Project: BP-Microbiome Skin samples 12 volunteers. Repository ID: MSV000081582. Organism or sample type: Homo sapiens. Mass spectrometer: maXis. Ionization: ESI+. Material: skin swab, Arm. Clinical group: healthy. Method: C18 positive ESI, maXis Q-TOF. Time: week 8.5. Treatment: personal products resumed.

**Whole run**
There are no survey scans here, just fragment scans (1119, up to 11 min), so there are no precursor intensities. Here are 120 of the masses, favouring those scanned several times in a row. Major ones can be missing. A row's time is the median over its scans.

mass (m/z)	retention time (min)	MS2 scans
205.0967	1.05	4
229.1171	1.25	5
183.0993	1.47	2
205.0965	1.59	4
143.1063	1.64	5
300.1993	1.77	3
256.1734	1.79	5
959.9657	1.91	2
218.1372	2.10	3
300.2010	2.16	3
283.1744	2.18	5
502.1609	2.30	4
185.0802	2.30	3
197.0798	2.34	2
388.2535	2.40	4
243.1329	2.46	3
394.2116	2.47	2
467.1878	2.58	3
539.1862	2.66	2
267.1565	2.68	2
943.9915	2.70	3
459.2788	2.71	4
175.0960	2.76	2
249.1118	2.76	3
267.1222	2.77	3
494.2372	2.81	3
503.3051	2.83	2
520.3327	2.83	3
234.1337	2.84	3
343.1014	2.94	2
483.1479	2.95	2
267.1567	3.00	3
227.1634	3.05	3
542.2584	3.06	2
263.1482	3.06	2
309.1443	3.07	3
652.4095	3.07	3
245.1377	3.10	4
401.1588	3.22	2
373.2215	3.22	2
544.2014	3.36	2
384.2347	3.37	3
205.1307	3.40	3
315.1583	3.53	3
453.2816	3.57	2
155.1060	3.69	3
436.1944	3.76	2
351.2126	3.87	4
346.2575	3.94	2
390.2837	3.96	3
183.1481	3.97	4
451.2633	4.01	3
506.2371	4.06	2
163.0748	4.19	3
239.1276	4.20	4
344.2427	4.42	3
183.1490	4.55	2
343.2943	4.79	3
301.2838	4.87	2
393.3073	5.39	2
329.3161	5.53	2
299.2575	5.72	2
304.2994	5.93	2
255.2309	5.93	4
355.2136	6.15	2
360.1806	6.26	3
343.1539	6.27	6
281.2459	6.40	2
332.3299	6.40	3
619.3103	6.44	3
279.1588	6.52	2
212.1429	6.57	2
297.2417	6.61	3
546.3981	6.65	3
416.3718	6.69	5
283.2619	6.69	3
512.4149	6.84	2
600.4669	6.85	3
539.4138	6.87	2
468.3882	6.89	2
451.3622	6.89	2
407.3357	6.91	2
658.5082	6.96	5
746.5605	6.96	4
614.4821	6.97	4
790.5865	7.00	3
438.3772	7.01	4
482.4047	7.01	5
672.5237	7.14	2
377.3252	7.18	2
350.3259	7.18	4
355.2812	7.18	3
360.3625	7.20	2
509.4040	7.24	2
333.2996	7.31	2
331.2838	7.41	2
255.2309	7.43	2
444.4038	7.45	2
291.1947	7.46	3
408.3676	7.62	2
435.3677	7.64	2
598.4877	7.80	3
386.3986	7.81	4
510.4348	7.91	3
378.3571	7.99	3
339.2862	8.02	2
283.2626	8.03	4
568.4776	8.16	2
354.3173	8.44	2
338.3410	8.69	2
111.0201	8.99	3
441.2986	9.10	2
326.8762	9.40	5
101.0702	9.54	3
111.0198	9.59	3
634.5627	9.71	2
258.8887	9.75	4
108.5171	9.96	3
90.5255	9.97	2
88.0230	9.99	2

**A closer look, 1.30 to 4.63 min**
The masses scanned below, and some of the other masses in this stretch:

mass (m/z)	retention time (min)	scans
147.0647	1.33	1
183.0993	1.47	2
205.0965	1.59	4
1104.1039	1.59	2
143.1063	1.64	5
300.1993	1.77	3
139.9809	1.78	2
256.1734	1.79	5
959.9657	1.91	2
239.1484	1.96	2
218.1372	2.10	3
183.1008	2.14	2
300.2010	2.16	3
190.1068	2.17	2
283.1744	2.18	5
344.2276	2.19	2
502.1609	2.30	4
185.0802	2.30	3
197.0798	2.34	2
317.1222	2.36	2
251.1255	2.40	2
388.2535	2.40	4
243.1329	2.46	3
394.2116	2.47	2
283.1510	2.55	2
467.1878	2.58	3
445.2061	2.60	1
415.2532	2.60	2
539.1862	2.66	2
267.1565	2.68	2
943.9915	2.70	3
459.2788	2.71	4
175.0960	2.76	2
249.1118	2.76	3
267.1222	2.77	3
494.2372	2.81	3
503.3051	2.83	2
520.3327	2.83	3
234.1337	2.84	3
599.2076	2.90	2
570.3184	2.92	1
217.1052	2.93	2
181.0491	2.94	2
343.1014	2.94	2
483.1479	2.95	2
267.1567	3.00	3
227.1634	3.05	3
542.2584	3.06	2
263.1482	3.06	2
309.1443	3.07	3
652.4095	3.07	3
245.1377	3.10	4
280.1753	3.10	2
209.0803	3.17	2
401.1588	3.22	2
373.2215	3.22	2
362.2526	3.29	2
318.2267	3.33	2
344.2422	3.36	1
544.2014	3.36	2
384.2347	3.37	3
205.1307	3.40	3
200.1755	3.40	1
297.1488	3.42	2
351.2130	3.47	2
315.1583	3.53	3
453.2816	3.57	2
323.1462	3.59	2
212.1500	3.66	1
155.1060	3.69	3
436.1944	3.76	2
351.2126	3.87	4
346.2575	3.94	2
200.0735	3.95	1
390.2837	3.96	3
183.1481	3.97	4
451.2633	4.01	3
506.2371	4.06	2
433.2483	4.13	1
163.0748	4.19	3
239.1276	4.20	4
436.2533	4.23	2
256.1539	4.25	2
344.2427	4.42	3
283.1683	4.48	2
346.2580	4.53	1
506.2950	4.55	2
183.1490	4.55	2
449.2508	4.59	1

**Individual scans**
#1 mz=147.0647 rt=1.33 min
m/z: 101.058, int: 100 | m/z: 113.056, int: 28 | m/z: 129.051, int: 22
Ion C6H11O4+, likely [M+H]+ of C6H10O4; structure open.
Peaks: m/z 101.058 C5H9O2+

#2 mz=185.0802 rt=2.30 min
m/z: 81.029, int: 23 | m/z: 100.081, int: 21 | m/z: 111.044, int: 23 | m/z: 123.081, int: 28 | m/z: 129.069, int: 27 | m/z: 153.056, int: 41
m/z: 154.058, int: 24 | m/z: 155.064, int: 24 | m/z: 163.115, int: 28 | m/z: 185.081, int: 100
Ion formula C9H13O4+; adduct and structure open. This scan alone may not settle the call.

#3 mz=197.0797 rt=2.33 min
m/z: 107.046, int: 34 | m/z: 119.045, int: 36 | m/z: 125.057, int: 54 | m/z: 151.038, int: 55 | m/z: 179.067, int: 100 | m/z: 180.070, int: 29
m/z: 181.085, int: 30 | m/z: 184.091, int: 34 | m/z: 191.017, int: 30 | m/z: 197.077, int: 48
Ion formula C10H13O4+; adduct and structure open. This scan alone may not settle the call. Some main peaks are unassigned, so the spectrum may be mixed.

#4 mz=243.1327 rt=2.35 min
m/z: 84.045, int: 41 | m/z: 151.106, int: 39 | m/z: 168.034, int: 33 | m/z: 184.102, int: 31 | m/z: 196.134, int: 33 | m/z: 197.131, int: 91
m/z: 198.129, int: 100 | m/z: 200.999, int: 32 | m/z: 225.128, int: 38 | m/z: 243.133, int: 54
Ion formula C11H19N2O4+; adduct and structure open. This scan alone may not settle the call. Some main peaks are unassigned, so the spectrum may be mixed.

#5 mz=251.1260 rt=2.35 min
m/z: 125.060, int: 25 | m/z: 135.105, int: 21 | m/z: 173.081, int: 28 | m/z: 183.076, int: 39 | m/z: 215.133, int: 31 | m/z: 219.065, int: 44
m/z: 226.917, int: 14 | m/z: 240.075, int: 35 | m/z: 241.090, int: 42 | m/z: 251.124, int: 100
Ion formula probably C12H20NaO4+. This scan alone may not settle the call. Some main peaks are unassigned, so the spectrum may be mixed.

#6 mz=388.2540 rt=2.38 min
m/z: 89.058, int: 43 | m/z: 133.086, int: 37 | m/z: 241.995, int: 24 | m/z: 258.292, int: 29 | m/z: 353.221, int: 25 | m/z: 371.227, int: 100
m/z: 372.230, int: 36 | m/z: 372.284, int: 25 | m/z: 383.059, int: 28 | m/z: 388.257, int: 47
[M+NH4]+ of C16H34O9, probably Octaethylene glycol, OCCOCCOCCOCCOCCOCCOCCOCCO. Some main peaks are unassigned, so the spectrum may be mixed.

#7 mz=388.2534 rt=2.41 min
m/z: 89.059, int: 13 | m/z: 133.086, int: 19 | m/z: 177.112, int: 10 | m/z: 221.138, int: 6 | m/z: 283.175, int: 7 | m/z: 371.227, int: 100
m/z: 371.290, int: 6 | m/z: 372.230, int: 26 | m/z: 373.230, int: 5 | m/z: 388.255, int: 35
[M+NH4]+ of C16H34O9, probably Octaethylene glycol, OCCOCCOCCOCCOCCOCCOCCOCCO. This scan alone may not settle the call.
Structure candidates for C16H34O9 [M+NH4]+, most likely first: 0.78 Octaethylene glycol, OCCOCCOCCOCCOCCOCCOCCOCCO; 0.22 other
Peaks: m/z 89.059 C4H9O2+ from *CCOCCO; m/z 133.086 C6H13O3+ from *CCOCCOCCO; m/z 177.112 C8H17O4+ from *CCOCCOCCOCCO; m/z 283.175 C12H27O7+ from *OCCOCCOCCOCCOCCOCCO; m/z 371.227 C16H35O9+; m/z 388.255 C16H38NO9+ (precursor)

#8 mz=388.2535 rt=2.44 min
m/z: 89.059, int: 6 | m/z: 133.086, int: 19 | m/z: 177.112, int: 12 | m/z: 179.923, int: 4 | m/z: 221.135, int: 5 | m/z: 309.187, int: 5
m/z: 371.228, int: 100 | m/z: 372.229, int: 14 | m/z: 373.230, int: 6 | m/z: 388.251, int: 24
[M+NH4]+ of C16H34O9, probably Octaethylene glycol, OCCOCCOCCOCCOCCOCCOCCOCCO.
Structure candidates for C16H34O9 [M+NH4]+, most likely first: 0.84 Octaethylene glycol, OCCOCCOCCOCCOCCOCCOCCOCCO; 0.16 other
Peaks: m/z 89.059 C4H9O2+ from *CCOCCO; m/z 133.086 C6H13O3+ from *CCOCCOCCO; m/z 177.112 C8H17O4+ from *CCOCCOCCOCCO; m/z 371.228 C16H35O9+; m/z 388.251 C16H38NO9+ (precursor)

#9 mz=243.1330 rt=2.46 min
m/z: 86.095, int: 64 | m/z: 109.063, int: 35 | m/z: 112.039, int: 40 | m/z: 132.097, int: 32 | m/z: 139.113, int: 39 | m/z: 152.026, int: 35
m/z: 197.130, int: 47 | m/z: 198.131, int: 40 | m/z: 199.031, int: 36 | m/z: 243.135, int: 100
Ion formula probably C11H19N2O4+. This scan alone may not settle the call.

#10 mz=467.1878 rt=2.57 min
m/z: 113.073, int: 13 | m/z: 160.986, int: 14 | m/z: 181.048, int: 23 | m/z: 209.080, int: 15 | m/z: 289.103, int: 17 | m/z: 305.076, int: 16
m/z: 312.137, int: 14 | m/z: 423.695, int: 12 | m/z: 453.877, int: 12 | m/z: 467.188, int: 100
Ion formula probably C21H32NaO10+. Another ion of the same compound would help confirm this.

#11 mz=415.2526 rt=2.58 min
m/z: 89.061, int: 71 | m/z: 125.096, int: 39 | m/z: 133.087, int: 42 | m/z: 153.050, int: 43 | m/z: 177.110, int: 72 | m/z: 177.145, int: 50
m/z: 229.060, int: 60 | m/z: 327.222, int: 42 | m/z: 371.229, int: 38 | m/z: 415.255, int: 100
Ion formula probably C18H39O10+. Some main peaks are unassigned, so the spectrum may be mixed.

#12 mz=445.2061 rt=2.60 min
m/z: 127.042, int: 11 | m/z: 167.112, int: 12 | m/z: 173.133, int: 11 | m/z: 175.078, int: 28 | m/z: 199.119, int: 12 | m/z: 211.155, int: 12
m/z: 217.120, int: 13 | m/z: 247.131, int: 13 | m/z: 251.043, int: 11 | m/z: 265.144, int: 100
[M+H]+ of C21H32O10; probably dihydrophaseic acid 4-O-glucoside, CC(C=CC1(O)C2(C)COC1(C)CC(OC1OC(CO)C(O)C(O)C1O)C2)=CC(=O)O or a near isomer.
Peaks: m/z 173.133 C13H17+; m/z 247.131 C15H19O3+; m/z 265.144 C15H21O4+

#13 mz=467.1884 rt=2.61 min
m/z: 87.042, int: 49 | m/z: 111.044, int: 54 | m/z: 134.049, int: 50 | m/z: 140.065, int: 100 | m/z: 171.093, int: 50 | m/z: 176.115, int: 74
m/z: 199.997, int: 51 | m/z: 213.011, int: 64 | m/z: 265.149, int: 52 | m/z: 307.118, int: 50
Elutes with scan 12, and together they fit one molecule, C21H32O10, as [M+H]+ there and [M+Na]+ here. The ion is then C21H32NaO10+.

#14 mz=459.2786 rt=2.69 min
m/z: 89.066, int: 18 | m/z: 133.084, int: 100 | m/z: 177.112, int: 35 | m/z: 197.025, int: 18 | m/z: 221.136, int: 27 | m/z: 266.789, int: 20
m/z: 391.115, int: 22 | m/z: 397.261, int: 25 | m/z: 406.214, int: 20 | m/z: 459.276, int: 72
Ion formula C20H43O11+; adduct and structure open. This scan alone may not settle the call. Some main peaks are unassigned, so the spectrum may be mixed.

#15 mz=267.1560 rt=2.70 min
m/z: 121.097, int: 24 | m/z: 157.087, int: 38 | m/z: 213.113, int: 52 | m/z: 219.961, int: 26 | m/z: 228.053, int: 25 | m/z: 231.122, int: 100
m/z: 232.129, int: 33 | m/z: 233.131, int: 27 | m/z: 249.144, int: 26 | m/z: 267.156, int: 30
Precursor loses H2O to 249.144, C6H10O4 to 121.097.

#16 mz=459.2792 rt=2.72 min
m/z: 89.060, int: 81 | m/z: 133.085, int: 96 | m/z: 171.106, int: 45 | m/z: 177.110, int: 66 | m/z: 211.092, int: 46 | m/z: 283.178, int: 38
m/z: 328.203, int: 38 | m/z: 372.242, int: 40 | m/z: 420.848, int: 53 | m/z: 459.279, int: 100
Ion formula C20H43O11+; adduct and structure open. This scan alone may not settle the call. Some main peaks are unassigned, so the spectrum may be mixed.

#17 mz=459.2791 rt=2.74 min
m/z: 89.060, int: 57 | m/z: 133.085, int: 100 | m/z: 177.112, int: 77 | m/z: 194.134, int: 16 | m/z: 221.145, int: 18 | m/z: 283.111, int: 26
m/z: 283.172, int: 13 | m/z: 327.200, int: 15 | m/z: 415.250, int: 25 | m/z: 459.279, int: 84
[M+H]+ of C20H42O11, probably decaethylene glycol, OCCOCCOCCOCCOCCOCCOCCOCCOCCOCCO. Class: Organooxygen compounds.
Structure candidates for C20H42O11 [M+H]+, most likely first: 0.83 decaethylene glycol, OCCOCCOCCOCCOCCOCCOCCOCCOCCOCCO; 0.17 other
Peaks: m/z 89.060 C4H9O2+ from *CCOCCO; m/z 133.085 C6H13O3+ from *CCOCCOCCO; m/z 177.112 C8H17O4+ from *CCOCCOCCOCCO; m/z 283.172 C12H27O7+ from *OCCOCCOCCOCCOCCOCCO; m/z 327.200 C14H31O8+ from *OCCOCCOCCOCCOCCOCCOCCO; m/z 415.250 C18H39O10+; m/z 459.279 C20H43O11+ (precursor)

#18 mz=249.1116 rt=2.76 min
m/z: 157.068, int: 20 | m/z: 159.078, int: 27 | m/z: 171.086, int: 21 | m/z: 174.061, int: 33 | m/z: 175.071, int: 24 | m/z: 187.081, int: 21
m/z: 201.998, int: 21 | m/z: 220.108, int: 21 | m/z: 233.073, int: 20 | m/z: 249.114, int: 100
Ion formula probably C14H17O4+. Some main peaks are unassigned, so the spectrum may be mixed.

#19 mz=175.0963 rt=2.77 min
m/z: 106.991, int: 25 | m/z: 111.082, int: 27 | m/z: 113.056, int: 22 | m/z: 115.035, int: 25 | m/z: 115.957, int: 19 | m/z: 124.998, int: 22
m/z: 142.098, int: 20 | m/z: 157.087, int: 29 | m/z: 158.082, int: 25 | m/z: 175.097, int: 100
Ion C8H15O4+, likely [M+H]+ of C8H14O4; structure open.

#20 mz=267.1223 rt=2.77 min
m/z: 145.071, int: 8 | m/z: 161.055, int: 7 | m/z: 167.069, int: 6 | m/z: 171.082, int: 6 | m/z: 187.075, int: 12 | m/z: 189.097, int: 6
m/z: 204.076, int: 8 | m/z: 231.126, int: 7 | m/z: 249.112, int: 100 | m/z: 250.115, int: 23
Ion formula probably C14H19O5+.
Peaks: m/z 167.069 C9H11O3+; m/z 187.075 C12H11O2+; m/z 249.112 C14H17O4+

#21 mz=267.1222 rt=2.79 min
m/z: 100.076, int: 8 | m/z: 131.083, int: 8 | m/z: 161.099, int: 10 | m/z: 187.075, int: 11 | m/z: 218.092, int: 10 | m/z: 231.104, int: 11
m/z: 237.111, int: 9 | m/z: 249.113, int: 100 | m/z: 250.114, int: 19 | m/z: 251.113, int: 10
Ion C14H19O5+, likely [M+H]+ of C14H18O5; structure open.
Peaks: m/z 187.075 C12H11O2+; m/z 237.111 C13H17O4+; m/z 249.113 C14H17O4+

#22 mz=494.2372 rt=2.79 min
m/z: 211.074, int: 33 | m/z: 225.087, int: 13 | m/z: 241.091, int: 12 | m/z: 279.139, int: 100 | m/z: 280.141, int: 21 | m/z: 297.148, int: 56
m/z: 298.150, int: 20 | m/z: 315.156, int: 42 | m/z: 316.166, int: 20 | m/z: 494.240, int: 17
Ion formula probably C25H36NO9+. This scan alone may not settle the call.

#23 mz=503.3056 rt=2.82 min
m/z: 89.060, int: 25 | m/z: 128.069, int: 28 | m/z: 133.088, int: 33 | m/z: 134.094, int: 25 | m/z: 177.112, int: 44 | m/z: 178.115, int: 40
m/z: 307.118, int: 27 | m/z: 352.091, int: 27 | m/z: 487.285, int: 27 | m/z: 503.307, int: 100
Ion formula C22H47O12+; adduct and structure open. This scan alone may not settle the call. Some main peaks are unassigned, so the spectrum may be mixed.

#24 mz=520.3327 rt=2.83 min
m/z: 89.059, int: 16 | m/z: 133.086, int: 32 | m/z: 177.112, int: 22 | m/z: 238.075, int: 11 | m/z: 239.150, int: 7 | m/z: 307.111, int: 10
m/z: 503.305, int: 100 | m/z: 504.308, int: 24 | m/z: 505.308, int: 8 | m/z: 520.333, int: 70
[M+NH4]+ of C22H46O12, probably undecaethylene glycol, OCCOCCOCCOCCOCCOCCOCCOCCOCCOCCOCCO.
Structure candidates for C22H46O12 [M+NH4]+, most likely first: 0.82 undecaethylene glycol, OCCOCCOCCOCCOCCOCCOCCOCCOCCOCCOCCO; 0.18 other
Peaks: m/z 89.059 C4H9O2+ from *CCOCCO; m/z 133.086 C6H13O3+ from *CCOCCOCCO; m/z 177.112 C8H17O4+ from *CCOCCOCCOCCO; m/z 239.150 C10H23O6+ from *OCCOCCOCCOCCOCCO; m/z 503.305 C22H47O12+; m/z 520.333 C22H50NO12+ (precursor)

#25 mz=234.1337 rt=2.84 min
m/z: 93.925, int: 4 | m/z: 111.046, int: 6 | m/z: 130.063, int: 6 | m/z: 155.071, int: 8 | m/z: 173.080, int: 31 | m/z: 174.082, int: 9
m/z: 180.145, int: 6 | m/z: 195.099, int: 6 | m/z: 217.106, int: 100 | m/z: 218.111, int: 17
[M+NH4]+ of C10H16O5; best candidate, uncertain: Lactone G (AA-DEG), O=C1CCCCC(=O)OCCOCCO1. This scan alone may not settle the call.
Structure candidates for C10H16O5 [M+NH4]+, most likely first: 0.60 Lactone G (AA-DEG), O=C1CCCCC(=O)OCCOCCO1; 0.03 6-(2-ethenoxyethoxy)-6-oxohexanoic acid, C=COCCOC(=O)CCCCC(=O)O; 0.37 other
Peaks: m/z 155.071 C8H11O3+; m/z 173.080 C8H13O4+; m/z 217.106 C10H17O5+

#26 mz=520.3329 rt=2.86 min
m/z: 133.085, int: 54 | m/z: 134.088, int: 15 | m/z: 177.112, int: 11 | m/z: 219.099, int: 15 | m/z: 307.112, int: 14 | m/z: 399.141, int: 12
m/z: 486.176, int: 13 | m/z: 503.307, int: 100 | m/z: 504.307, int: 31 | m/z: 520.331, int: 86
[M+NH4]+ of C22H46O12; probably undecaethylene glycol, OCCOCCOCCOCCOCCOCCOCCOCCOCCOCCOCCO or a near isomer.
Structure candidates for C22H46O12 [M+NH4]+, most likely first: 0.44 undecaethylene glycol, OCCOCCOCCOCCOCCOCCOCCOCCOCCOCCOCCO; 0.56 other
Peaks: m/z 133.085 C6H13O3+; m/z 177.112 C8H17O4+; m/z 503.307 C22H47O12+; m/z 520.331 C22H50NO12+ (precursor)

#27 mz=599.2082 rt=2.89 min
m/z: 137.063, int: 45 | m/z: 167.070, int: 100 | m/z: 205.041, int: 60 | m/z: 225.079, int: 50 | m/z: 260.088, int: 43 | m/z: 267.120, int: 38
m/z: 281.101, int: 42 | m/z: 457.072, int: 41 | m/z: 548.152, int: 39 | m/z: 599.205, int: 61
Not annotated.

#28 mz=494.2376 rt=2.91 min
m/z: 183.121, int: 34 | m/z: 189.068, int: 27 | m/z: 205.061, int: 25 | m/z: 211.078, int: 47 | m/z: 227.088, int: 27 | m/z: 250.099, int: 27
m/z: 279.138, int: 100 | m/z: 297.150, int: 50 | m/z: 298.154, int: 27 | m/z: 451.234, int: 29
Ion formula probably C25H36NO9+. This scan alone may not settle the call. Some main peaks are unassigned, so the spectrum may be mixed.

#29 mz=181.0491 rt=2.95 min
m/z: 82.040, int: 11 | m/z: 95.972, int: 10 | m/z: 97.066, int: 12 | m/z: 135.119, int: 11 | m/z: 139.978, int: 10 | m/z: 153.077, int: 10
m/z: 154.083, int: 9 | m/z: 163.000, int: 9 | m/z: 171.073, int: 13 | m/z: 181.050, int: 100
Ion formula probably C9H9O4+. This scan alone may not settle the call.

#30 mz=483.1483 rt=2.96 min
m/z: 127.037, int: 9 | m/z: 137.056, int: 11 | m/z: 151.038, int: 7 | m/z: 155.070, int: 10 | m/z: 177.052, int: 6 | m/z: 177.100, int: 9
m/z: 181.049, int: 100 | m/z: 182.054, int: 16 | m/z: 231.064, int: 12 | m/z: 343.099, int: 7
Ion formula probably C22H27O12+. Another ion of the same compound would help confirm this.
Peaks: m/z 151.038 C8H7O3+; m/z 155.070 C8H11O3+; m/z 181.049 C9H9O4+; m/z 231.064 C13H11O4+

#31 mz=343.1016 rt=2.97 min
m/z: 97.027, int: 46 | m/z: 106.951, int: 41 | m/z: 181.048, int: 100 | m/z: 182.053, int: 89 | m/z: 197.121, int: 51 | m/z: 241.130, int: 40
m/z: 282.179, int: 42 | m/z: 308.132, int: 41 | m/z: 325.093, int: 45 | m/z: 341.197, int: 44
Ion formula probably C15H19O9+. This scan alone may not settle the call. Some main peaks are unassigned, so the spectrum may be mixed.

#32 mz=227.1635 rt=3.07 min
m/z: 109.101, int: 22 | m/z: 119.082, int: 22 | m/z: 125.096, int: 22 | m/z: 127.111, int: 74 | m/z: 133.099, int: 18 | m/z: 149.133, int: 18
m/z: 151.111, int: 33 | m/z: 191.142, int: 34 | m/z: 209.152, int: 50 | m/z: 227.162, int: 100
Ion C13H23O3+, likely [M+H]+ of C13H22O3; structure open.
Peaks: m/z 109.101 C8H13+; m/z 125.096 C8H13O+; m/z 127.111 C8H15O+; m/z 149.133 C11H17+; m/z 151.111 C10H15O+; m/z 191.142 C13H19O+; m/z 209.152 C13H21O2+; m/z 227.162 C13H23O3+ (precursor)

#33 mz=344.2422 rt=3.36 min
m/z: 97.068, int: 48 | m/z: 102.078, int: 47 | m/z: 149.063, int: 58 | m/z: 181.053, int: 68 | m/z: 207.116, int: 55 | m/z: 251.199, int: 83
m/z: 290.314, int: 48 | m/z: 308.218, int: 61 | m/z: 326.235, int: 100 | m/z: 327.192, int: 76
Ion formula probably C18H34NO5+. Another ion of the same compound would help confirm this. Some main peaks are unassigned, so the spectrum may be mixed.

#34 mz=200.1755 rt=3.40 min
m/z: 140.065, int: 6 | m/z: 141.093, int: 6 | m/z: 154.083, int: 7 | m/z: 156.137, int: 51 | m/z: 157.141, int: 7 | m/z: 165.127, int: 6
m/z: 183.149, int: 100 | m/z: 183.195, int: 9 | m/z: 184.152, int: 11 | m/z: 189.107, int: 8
Ion formula C10H22N3O+; adduct and structure open. Another ion of the same compound would help confirm this.
Peaks: m/z 156.137 C9H18NO+; m/z 183.149 C10H19N2O+

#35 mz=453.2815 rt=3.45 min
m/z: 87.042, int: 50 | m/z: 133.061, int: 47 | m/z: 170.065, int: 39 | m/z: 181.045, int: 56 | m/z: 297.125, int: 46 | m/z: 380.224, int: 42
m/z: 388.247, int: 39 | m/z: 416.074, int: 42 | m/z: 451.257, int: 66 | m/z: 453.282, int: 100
By mass alone: 87.042 C4H7O2+.

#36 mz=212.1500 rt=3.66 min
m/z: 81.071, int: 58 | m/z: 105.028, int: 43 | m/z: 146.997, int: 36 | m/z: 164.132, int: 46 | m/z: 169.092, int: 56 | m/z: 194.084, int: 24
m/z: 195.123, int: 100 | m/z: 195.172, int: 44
Precursor loses NH3 to 195.123.

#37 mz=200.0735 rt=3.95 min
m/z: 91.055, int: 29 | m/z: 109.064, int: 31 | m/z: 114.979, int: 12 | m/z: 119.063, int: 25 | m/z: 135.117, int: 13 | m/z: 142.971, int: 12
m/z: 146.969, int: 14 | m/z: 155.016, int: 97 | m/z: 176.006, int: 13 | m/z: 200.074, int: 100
Ion formula C9H14NO2S+; adduct and structure open.
Peaks: m/z 91.055 C7H7+; m/z 109.064 C7H9O+; m/z 155.016 C7H7O2S+; m/z 200.074 C9H14NO2S+ (precursor)

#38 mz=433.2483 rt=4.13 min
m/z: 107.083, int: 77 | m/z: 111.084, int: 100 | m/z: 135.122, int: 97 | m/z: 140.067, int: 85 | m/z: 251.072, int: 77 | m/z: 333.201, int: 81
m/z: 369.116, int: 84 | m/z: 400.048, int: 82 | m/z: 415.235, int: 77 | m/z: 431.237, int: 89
Precursor loses H2O to 415.235.

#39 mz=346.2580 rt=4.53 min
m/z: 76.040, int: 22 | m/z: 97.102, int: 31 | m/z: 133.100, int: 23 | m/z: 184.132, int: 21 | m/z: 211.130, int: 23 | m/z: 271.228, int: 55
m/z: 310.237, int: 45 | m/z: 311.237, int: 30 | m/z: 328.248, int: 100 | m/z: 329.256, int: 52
Ion formula probably C18H36NO5+.
Structure candidates for C18H35NO5 [M+H]+, most likely first: 0.14 Broussonetine C, O=C(CCCO)CCCCCCCCCC1NC(CO)C(O)C1O; 0.08 Broussonetine D, O=C(CCCCO)CCCCCCCCC1NC(CO)C(O)C1O; 0.78 other
Peaks: m/z 76.040 C2H6NO2+; m/z 97.102 C7H13+; m/z 133.100 C10H13+; m/z 184.132 C10H18NO2+; m/z 271.228 C16H31O3+; m/z 310.237 C18H32NO3+; m/z 328.248 C18H34NO4+

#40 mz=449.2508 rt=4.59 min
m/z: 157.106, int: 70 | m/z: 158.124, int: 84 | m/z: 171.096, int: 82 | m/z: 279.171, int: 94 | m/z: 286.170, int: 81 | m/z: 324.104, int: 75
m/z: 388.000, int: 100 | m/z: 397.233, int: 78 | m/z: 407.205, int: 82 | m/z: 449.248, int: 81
Precursor loses C3H6 to 407.205.

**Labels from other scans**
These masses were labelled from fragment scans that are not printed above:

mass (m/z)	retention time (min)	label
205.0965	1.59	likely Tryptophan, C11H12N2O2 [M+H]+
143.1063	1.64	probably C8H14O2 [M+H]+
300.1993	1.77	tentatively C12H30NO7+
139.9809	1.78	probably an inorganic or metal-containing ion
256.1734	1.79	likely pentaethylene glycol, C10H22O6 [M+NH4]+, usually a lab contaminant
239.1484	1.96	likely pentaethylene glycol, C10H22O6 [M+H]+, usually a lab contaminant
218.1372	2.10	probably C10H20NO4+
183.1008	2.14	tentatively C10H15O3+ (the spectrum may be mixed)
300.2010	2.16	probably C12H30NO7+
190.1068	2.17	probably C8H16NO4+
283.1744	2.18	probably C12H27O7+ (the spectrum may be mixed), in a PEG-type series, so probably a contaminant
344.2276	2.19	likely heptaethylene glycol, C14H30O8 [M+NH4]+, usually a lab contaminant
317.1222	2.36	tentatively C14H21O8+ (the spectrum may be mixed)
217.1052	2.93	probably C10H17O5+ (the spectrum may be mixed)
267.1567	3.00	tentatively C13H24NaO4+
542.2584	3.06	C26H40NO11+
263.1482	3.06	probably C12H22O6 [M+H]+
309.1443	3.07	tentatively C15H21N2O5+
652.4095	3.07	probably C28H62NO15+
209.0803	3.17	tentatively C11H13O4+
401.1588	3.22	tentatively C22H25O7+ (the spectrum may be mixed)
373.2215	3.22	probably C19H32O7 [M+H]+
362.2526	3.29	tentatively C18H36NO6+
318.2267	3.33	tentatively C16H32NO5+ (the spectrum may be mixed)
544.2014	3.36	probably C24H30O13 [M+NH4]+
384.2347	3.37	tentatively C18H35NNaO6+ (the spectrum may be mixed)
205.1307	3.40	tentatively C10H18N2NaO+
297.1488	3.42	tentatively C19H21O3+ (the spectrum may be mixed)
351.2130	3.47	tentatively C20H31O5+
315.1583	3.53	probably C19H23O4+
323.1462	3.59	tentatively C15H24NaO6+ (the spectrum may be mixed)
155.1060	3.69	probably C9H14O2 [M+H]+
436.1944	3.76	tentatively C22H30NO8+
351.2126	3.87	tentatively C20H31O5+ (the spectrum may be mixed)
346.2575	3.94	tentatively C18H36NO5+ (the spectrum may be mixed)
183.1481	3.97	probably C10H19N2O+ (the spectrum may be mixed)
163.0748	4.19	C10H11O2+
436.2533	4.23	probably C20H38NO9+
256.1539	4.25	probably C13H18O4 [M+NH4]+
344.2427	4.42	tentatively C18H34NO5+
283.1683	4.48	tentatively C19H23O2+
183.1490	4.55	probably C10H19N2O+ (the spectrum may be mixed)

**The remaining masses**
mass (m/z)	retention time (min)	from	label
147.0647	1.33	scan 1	probably C6H10O4 [M+H]+
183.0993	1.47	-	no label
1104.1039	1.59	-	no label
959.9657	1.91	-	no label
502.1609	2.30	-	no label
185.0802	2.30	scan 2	probably C9H13O4+
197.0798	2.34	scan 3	probably C10H13O4+ (the spectrum may be mixed)
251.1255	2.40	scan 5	tentatively C12H20NaO4+ (the spectrum may be mixed)
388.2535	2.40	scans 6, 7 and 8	likely Octaethylene glycol, C16H34O9 [M+NH4]+ (the spectrum may be mixed), usually a lab contaminant
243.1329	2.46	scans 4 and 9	probably C11H19N2O4+ (the spectrum may be mixed)
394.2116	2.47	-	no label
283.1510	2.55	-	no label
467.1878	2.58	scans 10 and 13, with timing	probably [M+Na]+ of the molecule that gives 445.2061 (likely dihydrophaseic acid 4-O-glucoside or an isomer)
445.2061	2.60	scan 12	likely dihydrophaseic acid 4-O-glucoside or an isomer, C21H32O10 [M+H]+
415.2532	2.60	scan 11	tentatively C18H39O10+ (the spectrum may be mixed), in a PEG-type series, so probably a contaminant
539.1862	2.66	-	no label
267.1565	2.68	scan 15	no label
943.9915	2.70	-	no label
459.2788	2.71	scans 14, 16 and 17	likely decaethylene glycol, C20H42O11 [M+H]+, usually a lab contaminant
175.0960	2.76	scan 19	probably C8H14O4 [M+H]+
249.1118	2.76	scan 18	tentatively C14H17O4+ (the spectrum may be mixed)
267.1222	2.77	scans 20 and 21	probably C14H18O5 [M+H]+
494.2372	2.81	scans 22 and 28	tentatively C25H36NO9+
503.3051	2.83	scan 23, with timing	probably [M+H]+ of the molecule that gives 520.3327 (likely undecaethylene glycol), usually a lab contaminant
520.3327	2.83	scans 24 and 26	likely undecaethylene glycol, C22H46O12 [M+NH4]+, usually a lab contaminant
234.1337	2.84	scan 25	tentatively Lactone G (AA-DEG), C10H16O5 [M+NH4]+, usually a lab contaminant
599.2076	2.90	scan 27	no label
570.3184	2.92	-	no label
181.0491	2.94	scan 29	tentatively C9H9O4+
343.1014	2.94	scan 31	tentatively C15H19O9+ (the spectrum may be mixed)
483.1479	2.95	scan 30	tentatively C22H27O12+
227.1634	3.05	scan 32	probably C13H22O3 [M+H]+
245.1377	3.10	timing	probably [M+H-H2O]+ of the molecule that gives 263.1482 (C12H22O6)
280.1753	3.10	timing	probably [M+NH4]+ of the molecule that gives 263.1482 (C12H22O6)
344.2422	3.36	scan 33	tentatively C18H34NO5+ (the spectrum may be mixed)
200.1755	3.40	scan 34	probably C10H22N3O+
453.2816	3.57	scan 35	no label
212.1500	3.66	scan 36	no label
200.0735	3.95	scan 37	C9H14NO2S+
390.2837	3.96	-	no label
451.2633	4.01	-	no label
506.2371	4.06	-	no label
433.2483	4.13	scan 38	no label
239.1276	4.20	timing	probably [M+H]+ of the molecule that gives 256.1539 (C13H18O4)
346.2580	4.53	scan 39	tentatively C18H36NO5+
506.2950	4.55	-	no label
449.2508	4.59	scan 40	no label

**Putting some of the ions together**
- At 2.60 min, 2 masses probably come from one molecule, likely dihydrophaseic acid 4-O-glucoside or an isomer (C21H32O10): 445.2061 [M+H]+ and 467.1878 [M+Na]+.
- At 2.83 min, 2 masses probably come from one molecule, likely undecaethylene glycol (C22H46O12), usually a lab contaminant: 520.3327 [M+NH4]+ and 503.3051 [M+H]+.
- At 3.06 min, 3 masses probably come from one molecule, C12H22O6: 263.1482 [M+H]+, 280.1753 [M+NH4]+ and 245.1377 [M+H-H2O]+.
- At 4.25 min, 2 masses probably come from one molecule, C13H18O4: 256.1539 [M+NH4]+ and 239.1276 [M+H]+.